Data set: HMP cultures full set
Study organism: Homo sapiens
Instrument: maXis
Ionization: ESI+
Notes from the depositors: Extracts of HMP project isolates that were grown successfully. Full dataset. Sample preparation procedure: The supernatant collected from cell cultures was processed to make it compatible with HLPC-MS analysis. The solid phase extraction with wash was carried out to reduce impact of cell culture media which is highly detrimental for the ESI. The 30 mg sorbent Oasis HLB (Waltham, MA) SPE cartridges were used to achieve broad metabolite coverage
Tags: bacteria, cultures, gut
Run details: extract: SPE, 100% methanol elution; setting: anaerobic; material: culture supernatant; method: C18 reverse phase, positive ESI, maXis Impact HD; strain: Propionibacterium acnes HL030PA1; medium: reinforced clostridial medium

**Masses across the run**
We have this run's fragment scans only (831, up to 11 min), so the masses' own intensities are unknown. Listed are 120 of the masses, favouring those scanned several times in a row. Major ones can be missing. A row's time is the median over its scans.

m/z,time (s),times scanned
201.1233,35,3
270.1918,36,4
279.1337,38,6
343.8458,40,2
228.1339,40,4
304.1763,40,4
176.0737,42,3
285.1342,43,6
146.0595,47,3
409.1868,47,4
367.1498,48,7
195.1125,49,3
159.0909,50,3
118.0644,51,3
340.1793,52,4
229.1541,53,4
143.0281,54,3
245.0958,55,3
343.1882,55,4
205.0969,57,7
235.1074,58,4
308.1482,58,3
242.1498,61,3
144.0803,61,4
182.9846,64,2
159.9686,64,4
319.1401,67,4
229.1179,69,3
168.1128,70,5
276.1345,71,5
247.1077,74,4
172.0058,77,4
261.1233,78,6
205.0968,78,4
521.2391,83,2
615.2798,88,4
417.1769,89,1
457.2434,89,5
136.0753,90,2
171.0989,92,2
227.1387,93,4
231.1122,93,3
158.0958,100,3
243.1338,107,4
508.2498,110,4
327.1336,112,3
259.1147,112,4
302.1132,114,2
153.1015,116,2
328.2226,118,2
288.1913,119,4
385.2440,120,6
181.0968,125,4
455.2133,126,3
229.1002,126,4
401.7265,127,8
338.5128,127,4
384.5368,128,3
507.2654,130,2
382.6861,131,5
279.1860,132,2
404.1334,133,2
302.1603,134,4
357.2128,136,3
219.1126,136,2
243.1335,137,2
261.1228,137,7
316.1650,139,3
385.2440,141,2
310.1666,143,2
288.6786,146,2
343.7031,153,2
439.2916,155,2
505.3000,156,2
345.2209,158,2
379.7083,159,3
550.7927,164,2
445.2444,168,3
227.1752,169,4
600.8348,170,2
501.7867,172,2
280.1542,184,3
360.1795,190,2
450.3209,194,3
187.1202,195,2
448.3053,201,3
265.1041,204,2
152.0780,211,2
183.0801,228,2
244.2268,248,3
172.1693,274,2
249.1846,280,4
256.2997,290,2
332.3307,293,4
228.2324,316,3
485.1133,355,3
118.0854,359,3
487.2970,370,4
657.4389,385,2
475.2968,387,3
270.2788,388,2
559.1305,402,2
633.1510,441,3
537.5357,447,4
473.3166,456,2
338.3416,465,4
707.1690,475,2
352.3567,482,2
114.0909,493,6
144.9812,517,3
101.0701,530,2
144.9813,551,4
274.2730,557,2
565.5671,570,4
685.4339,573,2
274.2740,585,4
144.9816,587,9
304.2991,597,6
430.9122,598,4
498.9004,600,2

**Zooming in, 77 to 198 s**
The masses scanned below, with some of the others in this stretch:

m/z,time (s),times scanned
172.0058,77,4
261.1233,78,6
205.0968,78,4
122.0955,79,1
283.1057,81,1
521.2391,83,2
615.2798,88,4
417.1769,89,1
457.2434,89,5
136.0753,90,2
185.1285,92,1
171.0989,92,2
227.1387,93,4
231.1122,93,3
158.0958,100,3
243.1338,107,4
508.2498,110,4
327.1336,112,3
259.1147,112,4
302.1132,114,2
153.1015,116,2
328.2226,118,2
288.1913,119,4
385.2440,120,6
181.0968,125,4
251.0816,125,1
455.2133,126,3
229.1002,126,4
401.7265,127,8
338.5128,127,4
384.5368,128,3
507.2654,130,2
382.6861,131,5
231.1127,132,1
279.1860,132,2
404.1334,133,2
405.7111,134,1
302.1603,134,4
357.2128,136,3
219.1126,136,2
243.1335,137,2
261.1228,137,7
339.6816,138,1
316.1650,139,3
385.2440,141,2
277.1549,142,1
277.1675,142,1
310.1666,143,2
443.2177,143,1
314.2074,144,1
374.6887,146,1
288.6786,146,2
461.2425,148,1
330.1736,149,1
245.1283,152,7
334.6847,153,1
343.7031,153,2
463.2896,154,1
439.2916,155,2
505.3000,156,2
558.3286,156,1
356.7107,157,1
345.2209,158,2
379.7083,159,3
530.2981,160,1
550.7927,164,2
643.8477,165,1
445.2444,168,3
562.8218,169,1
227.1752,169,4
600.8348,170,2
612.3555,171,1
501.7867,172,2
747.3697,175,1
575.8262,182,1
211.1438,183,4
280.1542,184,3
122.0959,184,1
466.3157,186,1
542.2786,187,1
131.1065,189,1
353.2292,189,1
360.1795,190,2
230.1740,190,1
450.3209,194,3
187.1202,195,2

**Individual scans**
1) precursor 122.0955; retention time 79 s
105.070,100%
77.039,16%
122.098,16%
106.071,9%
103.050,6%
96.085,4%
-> Losses from the precursor: NH3 to 105.070, C2H7N to 77.039. Ion formula probably C8H12N+. This scan alone may not settle the call.

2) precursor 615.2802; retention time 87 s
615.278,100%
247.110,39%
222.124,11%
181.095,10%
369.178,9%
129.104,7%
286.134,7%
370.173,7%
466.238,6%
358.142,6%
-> C26H43N6O9S+; most likely C26H42N6O9S as [M+H]+. No structure assigned. Likely class: Polypeptides. This scan alone may not settle the call.

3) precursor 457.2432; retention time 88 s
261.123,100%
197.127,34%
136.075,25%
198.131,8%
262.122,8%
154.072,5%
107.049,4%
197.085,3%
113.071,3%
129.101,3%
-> Assigned ions: 262.122 C18H16NO+, 261.123 C14H17N2O3+, 197.127 C10H17N2O2+, 136.075 C8H10NO+. Tentatively Mabetailiamide, CC(C)C1NC(=O)C2CCCN2C(=O)C(Cc2ccc(O)cc2)NC(=O)C2CCCN2C1=O or a related isomer (C24H32N4O5, [M+H]+). Likely class: Carboxylic acids and derivatives.

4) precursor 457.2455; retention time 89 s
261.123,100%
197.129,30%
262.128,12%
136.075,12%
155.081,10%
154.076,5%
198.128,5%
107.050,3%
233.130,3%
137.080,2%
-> Tentatively Mabetailiamide, CC(C)C1NC(=O)C2CCCN2C(=O)C(Cc2ccc(O)cc2)NC(=O)C2CCCN2C1=O or a related isomer (C24H32N4O5, [M+H]+). Likely class: Carboxylic acids and derivatives.

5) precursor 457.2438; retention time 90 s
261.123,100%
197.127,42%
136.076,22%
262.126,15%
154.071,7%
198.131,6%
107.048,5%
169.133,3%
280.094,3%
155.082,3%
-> Tentatively Mabetailiamide, CC(C)C1NC(=O)C2CCCN2C(=O)C(Cc2ccc(O)cc2)NC(=O)C2CCCN2C1=O or a related isomer (C24H32N4O5, [M+H]+). Likely class: Carboxylic acids and derivatives.

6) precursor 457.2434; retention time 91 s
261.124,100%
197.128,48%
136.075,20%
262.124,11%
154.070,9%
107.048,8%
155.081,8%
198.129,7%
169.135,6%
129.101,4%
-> Tentatively Mabetailiamide, CC(C)C1NC(=O)C2CCCN2C(=O)C(Cc2ccc(O)cc2)NC(=O)C2CCCN2C1=O or a related isomer (C24H32N4O5, [M+H]+). Likely class: Carboxylic acids and derivatives.

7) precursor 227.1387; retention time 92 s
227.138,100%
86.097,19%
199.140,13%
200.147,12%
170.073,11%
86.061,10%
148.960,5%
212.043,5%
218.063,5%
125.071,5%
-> C11H19N2O3+; most likely C11H18N2O3 as [M+H]+. No structure assigned.

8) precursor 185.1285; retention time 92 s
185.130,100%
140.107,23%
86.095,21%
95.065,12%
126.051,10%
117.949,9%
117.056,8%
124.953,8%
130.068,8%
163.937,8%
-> Losses from the precursor: CH3NO to 140.107. C9H17N2O2+; most likely C9H16N2O2 as [M+H]+. No structure assigned.

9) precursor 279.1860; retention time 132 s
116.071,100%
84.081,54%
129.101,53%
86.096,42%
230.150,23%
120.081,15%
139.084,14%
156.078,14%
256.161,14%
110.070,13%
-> Ion formula probably C19H23N2+. This scan alone may not settle the call. Much of the strong signal is not assigned to this ion.

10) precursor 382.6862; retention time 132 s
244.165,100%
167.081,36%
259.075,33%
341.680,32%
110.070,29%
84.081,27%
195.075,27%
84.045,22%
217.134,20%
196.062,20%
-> Small ions: 84.081 C5H10N+, 84.045 C4H6NO+.

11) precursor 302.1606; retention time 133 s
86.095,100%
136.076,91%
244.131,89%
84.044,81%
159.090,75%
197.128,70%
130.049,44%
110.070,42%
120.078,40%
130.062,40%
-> Small ions: 130.049 C5H8NO3+, 86.095 C5H12N+, 84.044 C4H6NO+.

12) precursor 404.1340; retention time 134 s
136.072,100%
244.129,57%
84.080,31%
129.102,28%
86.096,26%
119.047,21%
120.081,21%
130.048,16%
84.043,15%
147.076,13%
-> C14H23N5O7P+; most likely C14H22N5O7P as [M+H]+. No structure assigned. Likely class: Purine nucleotides. This scan alone may not settle the call.

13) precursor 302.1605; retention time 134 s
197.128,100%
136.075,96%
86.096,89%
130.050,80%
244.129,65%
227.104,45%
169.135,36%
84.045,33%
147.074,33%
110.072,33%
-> Small ions: 130.050 C5H8NO3+, 86.096 C5H12N+, 84.045 C4H6NO+.

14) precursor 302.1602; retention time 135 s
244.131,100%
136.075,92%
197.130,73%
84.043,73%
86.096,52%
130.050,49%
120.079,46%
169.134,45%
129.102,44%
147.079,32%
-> Small ions: 169.134 C9H17N2O+, 130.050 C5H8NO3+, 86.096 C5H12N+.

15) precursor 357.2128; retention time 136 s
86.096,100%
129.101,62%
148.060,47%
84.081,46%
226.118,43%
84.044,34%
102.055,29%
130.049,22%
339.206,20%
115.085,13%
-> C16H29N4O5+; most likely C16H28N4O5 as [M+H]+. No structure assigned.

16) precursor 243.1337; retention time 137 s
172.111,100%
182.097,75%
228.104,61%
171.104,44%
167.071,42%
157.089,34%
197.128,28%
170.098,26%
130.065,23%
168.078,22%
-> Losses from the precursor: CH2O2 to 197.128. Ion formula C11H19N2O4+; adduct and structure open. This scan alone may not settle the call. Much of the strong signal is not assigned to this ion.

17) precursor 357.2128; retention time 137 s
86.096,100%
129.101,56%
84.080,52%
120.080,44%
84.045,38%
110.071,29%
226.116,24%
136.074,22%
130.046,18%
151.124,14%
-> Ion formula probably C16H29N4O5+.
Candidates, with the chance of each:
  Lys-Asp-Ile, CCC(C)C(NC(=O)C(CC(=O)O)NC(=O)C(N)CCCCN)C(=O)O as [M+H-H2O]+ (0.10)
  C=C(NC(=O)C(CC(C)C)NC(N)=O)C(=O)NC(CC(C)C)C(=O)O as [M+H]+ (in silico) (0.03)
  not listed (0.87)

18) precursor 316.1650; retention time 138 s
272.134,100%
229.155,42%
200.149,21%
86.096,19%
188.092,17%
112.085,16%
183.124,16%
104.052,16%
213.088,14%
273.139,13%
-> Ion formula probably C17H22N3O3+. Another ion of the same compound would help confirm this.

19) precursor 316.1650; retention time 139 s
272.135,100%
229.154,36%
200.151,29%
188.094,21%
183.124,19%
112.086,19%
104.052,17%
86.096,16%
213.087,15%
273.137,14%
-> Small ions: 86.096 C5H12N+.

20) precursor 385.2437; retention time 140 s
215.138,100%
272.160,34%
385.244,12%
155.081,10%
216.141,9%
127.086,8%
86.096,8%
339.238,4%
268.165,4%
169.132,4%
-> C18H33N4O5+; most likely C18H32N4O5 as [M+H]+. No structure assigned. Likely class: Polypeptides.
Candidates for C18H32N4O5 [M+H]+, with the chance of each:
  CCC(C)C(N)C(=O)NCC(=O)N1CCCC1C(=O)NC(C(=O)O)C(C)C (in silico) (0.11)
  CC(C)CC(N)C(=O)NCC(=O)N1CCCC1C(=O)NC(C(=O)O)C(C)C (in silico) (0.11)
  not listed (0.78)

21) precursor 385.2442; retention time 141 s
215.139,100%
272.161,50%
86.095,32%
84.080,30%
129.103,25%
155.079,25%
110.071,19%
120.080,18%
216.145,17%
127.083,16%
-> C18H33N4O5+; most likely C18H32N4O5 as [M+H]+. No structure assigned.
Candidates for C18H32N4O5 [M+H]+, with the chance of each:
  CC(C)CC(N)C(=O)NCC(=O)N1CCCC1C(=O)NC(C(=O)O)C(C)C (in silico) (0.08)
  CCC(C)C(N)C(=O)NCC(=O)N1CCCC1C(=O)NC(C(=O)O)C(C)C (in silico) (0.08)
  not listed (0.84)

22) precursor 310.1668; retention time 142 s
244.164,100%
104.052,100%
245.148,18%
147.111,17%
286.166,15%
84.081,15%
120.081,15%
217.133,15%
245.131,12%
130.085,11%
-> Small ions: 120.081 C8H10N+, 84.081 C5H10N+.

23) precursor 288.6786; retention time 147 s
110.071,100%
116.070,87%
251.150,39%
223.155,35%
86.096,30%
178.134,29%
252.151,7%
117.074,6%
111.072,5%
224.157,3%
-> Small ions: 86.096 C5H12N+.

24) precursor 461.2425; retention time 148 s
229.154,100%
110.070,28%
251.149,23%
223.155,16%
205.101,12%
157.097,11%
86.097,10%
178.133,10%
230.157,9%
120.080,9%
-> Assigned product ions: 229.154 C11H21N2O3+, 223.155 C11H19N4O+, 110.070 C5H8N3+. C20H37N4O6S+; most likely C20H36N4O6S as [M+H]+. No structure assigned. Likely class: Carboxylic acids and derivatives.
Candidates for C20H36N4O6S [M+H]+, with the chance of each:
  CCC(C)C(NC(=O)C1CCCN1C(=O)C(CCSC)NC(=O)C(N)C(C)O)C(=O)O (in silico) (0.11)
  CSCCC(NC(=O)C(N)C(C)O)C(=O)N1CCCC1C(=O)NC(CC(C)C)C(=O)O (in silico) (0.05)
  not listed (0.84)

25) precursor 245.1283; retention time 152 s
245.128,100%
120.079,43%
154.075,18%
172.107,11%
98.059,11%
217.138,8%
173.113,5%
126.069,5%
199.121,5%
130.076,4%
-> Losses from the precursor: CH2O2 to 199.121. C14H17N2O2+; most likely C14H16N2O2 as [M+H]+. No structure assigned.

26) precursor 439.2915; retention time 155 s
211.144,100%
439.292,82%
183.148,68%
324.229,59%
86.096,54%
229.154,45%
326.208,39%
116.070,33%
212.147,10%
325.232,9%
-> C22H39N4O5+; most likely C22H38N4O5 as [M+H]+. No structure assigned. Likely class: Polypeptides.
Candidates for C22H38N4O5 [M+H]+, with the chance of each:
  CC(C)CC(N)C(=O)N1CCCC1C(=O)NC(CC(C)C)C(=O)N1CCCC1C(=O)O (in silico) (0.07)
  CCC(C)C(N)C(=O)N1CCCC1C(=O)NC(CC(C)C)C(=O)N1CCCC1C(=O)O (in silico) (0.04)
  CCC(C)C(NC(=O)C1CCCN1C(=O)C(N)CC(C)C)C(=O)N1CCCC1C(=O)O (in silico) (0.03)
  not listed (0.86)

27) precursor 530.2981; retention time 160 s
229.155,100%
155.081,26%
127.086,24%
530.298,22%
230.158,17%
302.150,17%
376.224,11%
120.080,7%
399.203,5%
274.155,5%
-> C27H40N5O6+; most likely C27H39N5O6 as [M+H]+. No structure assigned. Likely class: Polypeptides.
Candidates for C27H39N5O6 [M+H]+, with the chance of each:
  CCC(C)C(NC(=O)C1CCCN1C(=O)C(Cc1ccccc1)NC(=O)C1CCCN1C(=O)CN)C(=O)O (0.49)
  CC(C)CC(NC(=O)C1CCCN1C(=O)C(Cc1ccccc1)NC(=O)C1CCCN1C(=O)CN)C(=O)O (0.21)
  not listed (0.30)

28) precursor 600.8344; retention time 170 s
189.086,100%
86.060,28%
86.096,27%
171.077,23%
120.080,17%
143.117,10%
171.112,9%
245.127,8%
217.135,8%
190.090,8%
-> Small ions: 86.096 C5H12N+, 86.060 C4H8NO+.

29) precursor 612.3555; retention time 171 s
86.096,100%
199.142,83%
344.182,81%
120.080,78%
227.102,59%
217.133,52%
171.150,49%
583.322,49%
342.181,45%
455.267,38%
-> Small ions: 171.150 C9H19N2O+, 120.080 C8H10N+, 86.096 C5H12N+.

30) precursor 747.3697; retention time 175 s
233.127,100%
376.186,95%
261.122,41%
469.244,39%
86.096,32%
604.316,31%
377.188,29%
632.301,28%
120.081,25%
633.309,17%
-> C39H51N6O9+; most likely C39H50N6O9 as [M+H]+. No structure assigned. Likely class: Polypeptides.
Candidates for C39H50N6O9 [M+H]+, with the chance of each:
  CC(C)CC(NC(=O)C(Cc1ccccc1)NC(=O)C1CCC(=O)N1)C(=O)N1CCCC1C(=O)NC(Cc1ccc(O)cc1)C(=O)N1CCCC1C(=O)O (in silico) (0.18)
  not listed (0.82)

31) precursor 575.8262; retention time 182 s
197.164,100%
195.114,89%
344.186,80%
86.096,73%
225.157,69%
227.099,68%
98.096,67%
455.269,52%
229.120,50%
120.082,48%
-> Small ions: 120.082 C8H10N+, 98.096 C6H12N+, 86.096 C5H12N+.

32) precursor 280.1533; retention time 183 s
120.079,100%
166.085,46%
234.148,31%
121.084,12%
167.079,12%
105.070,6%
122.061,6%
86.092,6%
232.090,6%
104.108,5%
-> Losses from the precursor: CH2O2 to 234.148. Ion formula C15H22NO4+; adduct and structure open. This scan alone may not settle the call.

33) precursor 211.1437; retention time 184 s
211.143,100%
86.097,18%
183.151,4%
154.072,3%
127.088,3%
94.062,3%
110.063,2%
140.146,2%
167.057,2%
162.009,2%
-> C11H19N2O2+; most likely C11H18N2O2 as [M+H]+. No structure assigned.

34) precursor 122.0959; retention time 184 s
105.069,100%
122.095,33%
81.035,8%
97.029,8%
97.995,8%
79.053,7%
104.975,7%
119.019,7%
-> Losses from the precursor: NH3 to 105.069. Ion formula C8H12N+; adduct and structure open. This scan alone may not settle the call.

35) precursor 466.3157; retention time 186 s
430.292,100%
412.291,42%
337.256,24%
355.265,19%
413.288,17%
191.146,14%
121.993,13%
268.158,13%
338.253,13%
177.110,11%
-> Losses from the precursor: 2 H2O to 430.292. C26H44NO6+; most likely C26H43NO6 as [M+H]+. No structure assigned. Likely class: Steroids and steroid derivatives.

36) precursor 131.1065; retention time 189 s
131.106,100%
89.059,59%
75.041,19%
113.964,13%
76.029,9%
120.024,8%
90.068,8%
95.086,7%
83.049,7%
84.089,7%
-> Losses from the precursor: 2 H2O to 95.086, C3H6 to 89.059. C7H15O2+; most likely C7H14O2 as [M+H]+. No structure assigned. Likely class: Fatty Acyls. This scan alone may not settle the call.
Candidates for C7H14O2 [M+H]+, with the chance of each:
  Heptanoate, CCCCCCC(=O)O (0.32)
  2-methylhexanoic acid, CCCCC(C)C(=O)O (0.05)
  5-methylhexanoic acid, CC(C)CCCC(=O)O (0.04)
  CCCC(C)CC(=O)O (0.04)
  Methyl hexanoate, CCCCCC(=O)OC (0.03)
  not listed (0.52)

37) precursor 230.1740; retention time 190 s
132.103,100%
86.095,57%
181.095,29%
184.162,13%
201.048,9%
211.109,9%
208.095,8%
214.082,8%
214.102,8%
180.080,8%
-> C12H24NO3+; most likely C12H23NO3 as [M+H]+. No structure assigned. Likely class: Carboxylic acids and derivatives. This scan alone may not settle the call.

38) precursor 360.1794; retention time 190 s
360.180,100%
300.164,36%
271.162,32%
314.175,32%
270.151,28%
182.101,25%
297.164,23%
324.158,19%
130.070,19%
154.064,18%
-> Losses from the precursor: 2 H2O to 324.158, CH2O2 to 314.175. Ion formula probably C20H26NO5+. This scan alone may not settle the call.

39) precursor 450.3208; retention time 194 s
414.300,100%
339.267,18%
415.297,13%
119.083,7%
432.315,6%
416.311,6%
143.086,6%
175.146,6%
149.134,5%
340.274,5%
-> Formula C26H43NO5, ion [M+H]+. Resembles Glycoursodeoxycholic acid (O=C(O)CNC(=O)CCC(C)C1CCC2C3C(O)CC4CC(O)CCC4(C)C3CCC12C) but not peak for peak; possibly an isomer. The isomer Glycohyodeoxycholic acid (CC(CCC(=O)NCC(=O)O)C1CCC2C3CC(O)C4CC(O)CCC4(C)C3CCC12C) fits about as well. Belongs to Lipids and lipid-like molecules / Steroids and steroid derivatives.

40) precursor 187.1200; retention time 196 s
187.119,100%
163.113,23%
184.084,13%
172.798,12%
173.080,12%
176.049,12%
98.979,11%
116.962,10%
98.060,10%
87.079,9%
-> Ion formula probably C10H16N2Na+. Another ion of the same compound would help confirm this.

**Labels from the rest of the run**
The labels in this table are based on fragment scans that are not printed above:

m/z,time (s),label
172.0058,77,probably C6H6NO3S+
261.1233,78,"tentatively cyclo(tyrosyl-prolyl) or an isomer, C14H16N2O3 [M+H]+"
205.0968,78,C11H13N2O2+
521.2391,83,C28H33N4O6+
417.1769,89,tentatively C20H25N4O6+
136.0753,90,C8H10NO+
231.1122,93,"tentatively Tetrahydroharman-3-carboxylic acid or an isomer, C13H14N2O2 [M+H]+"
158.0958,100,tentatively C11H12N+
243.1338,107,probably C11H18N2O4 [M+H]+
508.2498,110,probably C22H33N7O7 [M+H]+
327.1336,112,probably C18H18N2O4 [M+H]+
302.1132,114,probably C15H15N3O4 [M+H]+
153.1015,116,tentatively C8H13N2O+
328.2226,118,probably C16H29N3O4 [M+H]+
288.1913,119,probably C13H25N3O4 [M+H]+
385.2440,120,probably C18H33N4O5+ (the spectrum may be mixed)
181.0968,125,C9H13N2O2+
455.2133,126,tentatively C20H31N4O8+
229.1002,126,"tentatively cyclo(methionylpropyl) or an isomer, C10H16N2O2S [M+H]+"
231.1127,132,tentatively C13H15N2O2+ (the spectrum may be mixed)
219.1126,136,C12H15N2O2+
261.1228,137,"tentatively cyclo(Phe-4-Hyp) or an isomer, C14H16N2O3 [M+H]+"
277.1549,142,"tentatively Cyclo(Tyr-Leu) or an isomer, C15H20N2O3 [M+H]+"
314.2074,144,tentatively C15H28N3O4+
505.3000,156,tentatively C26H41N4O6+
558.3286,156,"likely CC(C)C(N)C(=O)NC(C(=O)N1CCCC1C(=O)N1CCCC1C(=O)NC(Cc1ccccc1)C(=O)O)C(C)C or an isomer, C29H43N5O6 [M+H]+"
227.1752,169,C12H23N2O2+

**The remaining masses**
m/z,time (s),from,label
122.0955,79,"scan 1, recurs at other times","tentatively C8H12N+ (perhaps background, or a peak's tail)"
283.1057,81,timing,probably [M+Na]+ of the molecule that gives 261.1233 (tentatively cyclo(tyrosyl-prolyl) or an isomer)
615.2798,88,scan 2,probably C26H42N6O9S [M+H]+
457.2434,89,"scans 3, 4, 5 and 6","tentatively Mabetailiamide or an isomer, C24H32N4O5 [M+H]+"
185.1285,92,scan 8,probably C9H16N2O2 [M+H]+
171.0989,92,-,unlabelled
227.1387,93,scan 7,probably C11H18N2O3 [M+H]+
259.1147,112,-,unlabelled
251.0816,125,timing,probably [M+Na]+ of the molecule that gives 229.1002 (tentatively cyclo(methionylpropyl) or an isomer)
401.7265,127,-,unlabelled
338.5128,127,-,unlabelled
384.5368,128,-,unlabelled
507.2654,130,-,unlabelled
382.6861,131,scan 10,unlabelled
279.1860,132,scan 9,tentatively C19H23N2+ (the spectrum may be mixed)
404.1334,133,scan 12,probably C14H22N5O7P [M+H]+
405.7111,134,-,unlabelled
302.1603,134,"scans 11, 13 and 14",unlabelled
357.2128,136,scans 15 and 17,probably C16H28N4O5 [M+H]+
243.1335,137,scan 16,probably C11H19N2O4+ (the spectrum may be mixed)
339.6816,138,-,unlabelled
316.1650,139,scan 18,tentatively C17H22N3O3+
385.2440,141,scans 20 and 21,probably C18H32N4O5 [M+H]+
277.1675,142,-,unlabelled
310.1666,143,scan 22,unlabelled
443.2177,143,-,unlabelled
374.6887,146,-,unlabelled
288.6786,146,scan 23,unlabelled
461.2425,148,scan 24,probably C20H36N4O6S [M+H]+
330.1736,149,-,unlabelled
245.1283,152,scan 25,probably C14H16N2O2 [M+H]+
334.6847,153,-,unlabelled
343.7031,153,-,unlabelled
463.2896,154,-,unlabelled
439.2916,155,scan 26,probably C22H38N4O5 [M+H]+
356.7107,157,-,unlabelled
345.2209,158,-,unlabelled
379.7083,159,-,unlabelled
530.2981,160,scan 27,probably C27H39N5O6 [M+H]+
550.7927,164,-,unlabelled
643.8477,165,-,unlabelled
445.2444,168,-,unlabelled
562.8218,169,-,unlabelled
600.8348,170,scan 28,unlabelled
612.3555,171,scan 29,unlabelled
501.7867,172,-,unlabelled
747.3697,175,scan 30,probably C39H50N6O9 [M+H]+
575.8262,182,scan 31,unlabelled
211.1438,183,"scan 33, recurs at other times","probably C11H18N2O2 [M+H]+ (perhaps background, or a peak's tail)"
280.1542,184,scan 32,probably C15H22NO4+
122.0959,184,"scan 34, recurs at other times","probably C8H12N+ (perhaps background, or a peak's tail)"
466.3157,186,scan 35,probably C26H43NO6 [M+H]+
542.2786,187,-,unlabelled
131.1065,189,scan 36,probably C7H14O2 [M+H]+
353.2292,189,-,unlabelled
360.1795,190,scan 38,tentatively C20H26NO5+
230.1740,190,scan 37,probably C12H23NO3 [M+H]+
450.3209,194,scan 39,"tentatively Glycoursodeoxycholic acid or an isomer, C26H43NO5 [M+H]+"
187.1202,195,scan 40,tentatively C10H16N2Na+

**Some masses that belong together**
- At 78 s, 2 masses probably come from one molecule, tentatively cyclo(tyrosyl-prolyl) or an isomer (C14H16N2O3): 261.1233 [M+H]+ and 283.1057 [M+Na]+.
- At 126 s, 2 masses probably come from one molecule, tentatively cyclo(methionylpropyl) or an isomer (C10H16N2O2S): 229.1002 [M+H]+ and 251.0816 [M+Na]+.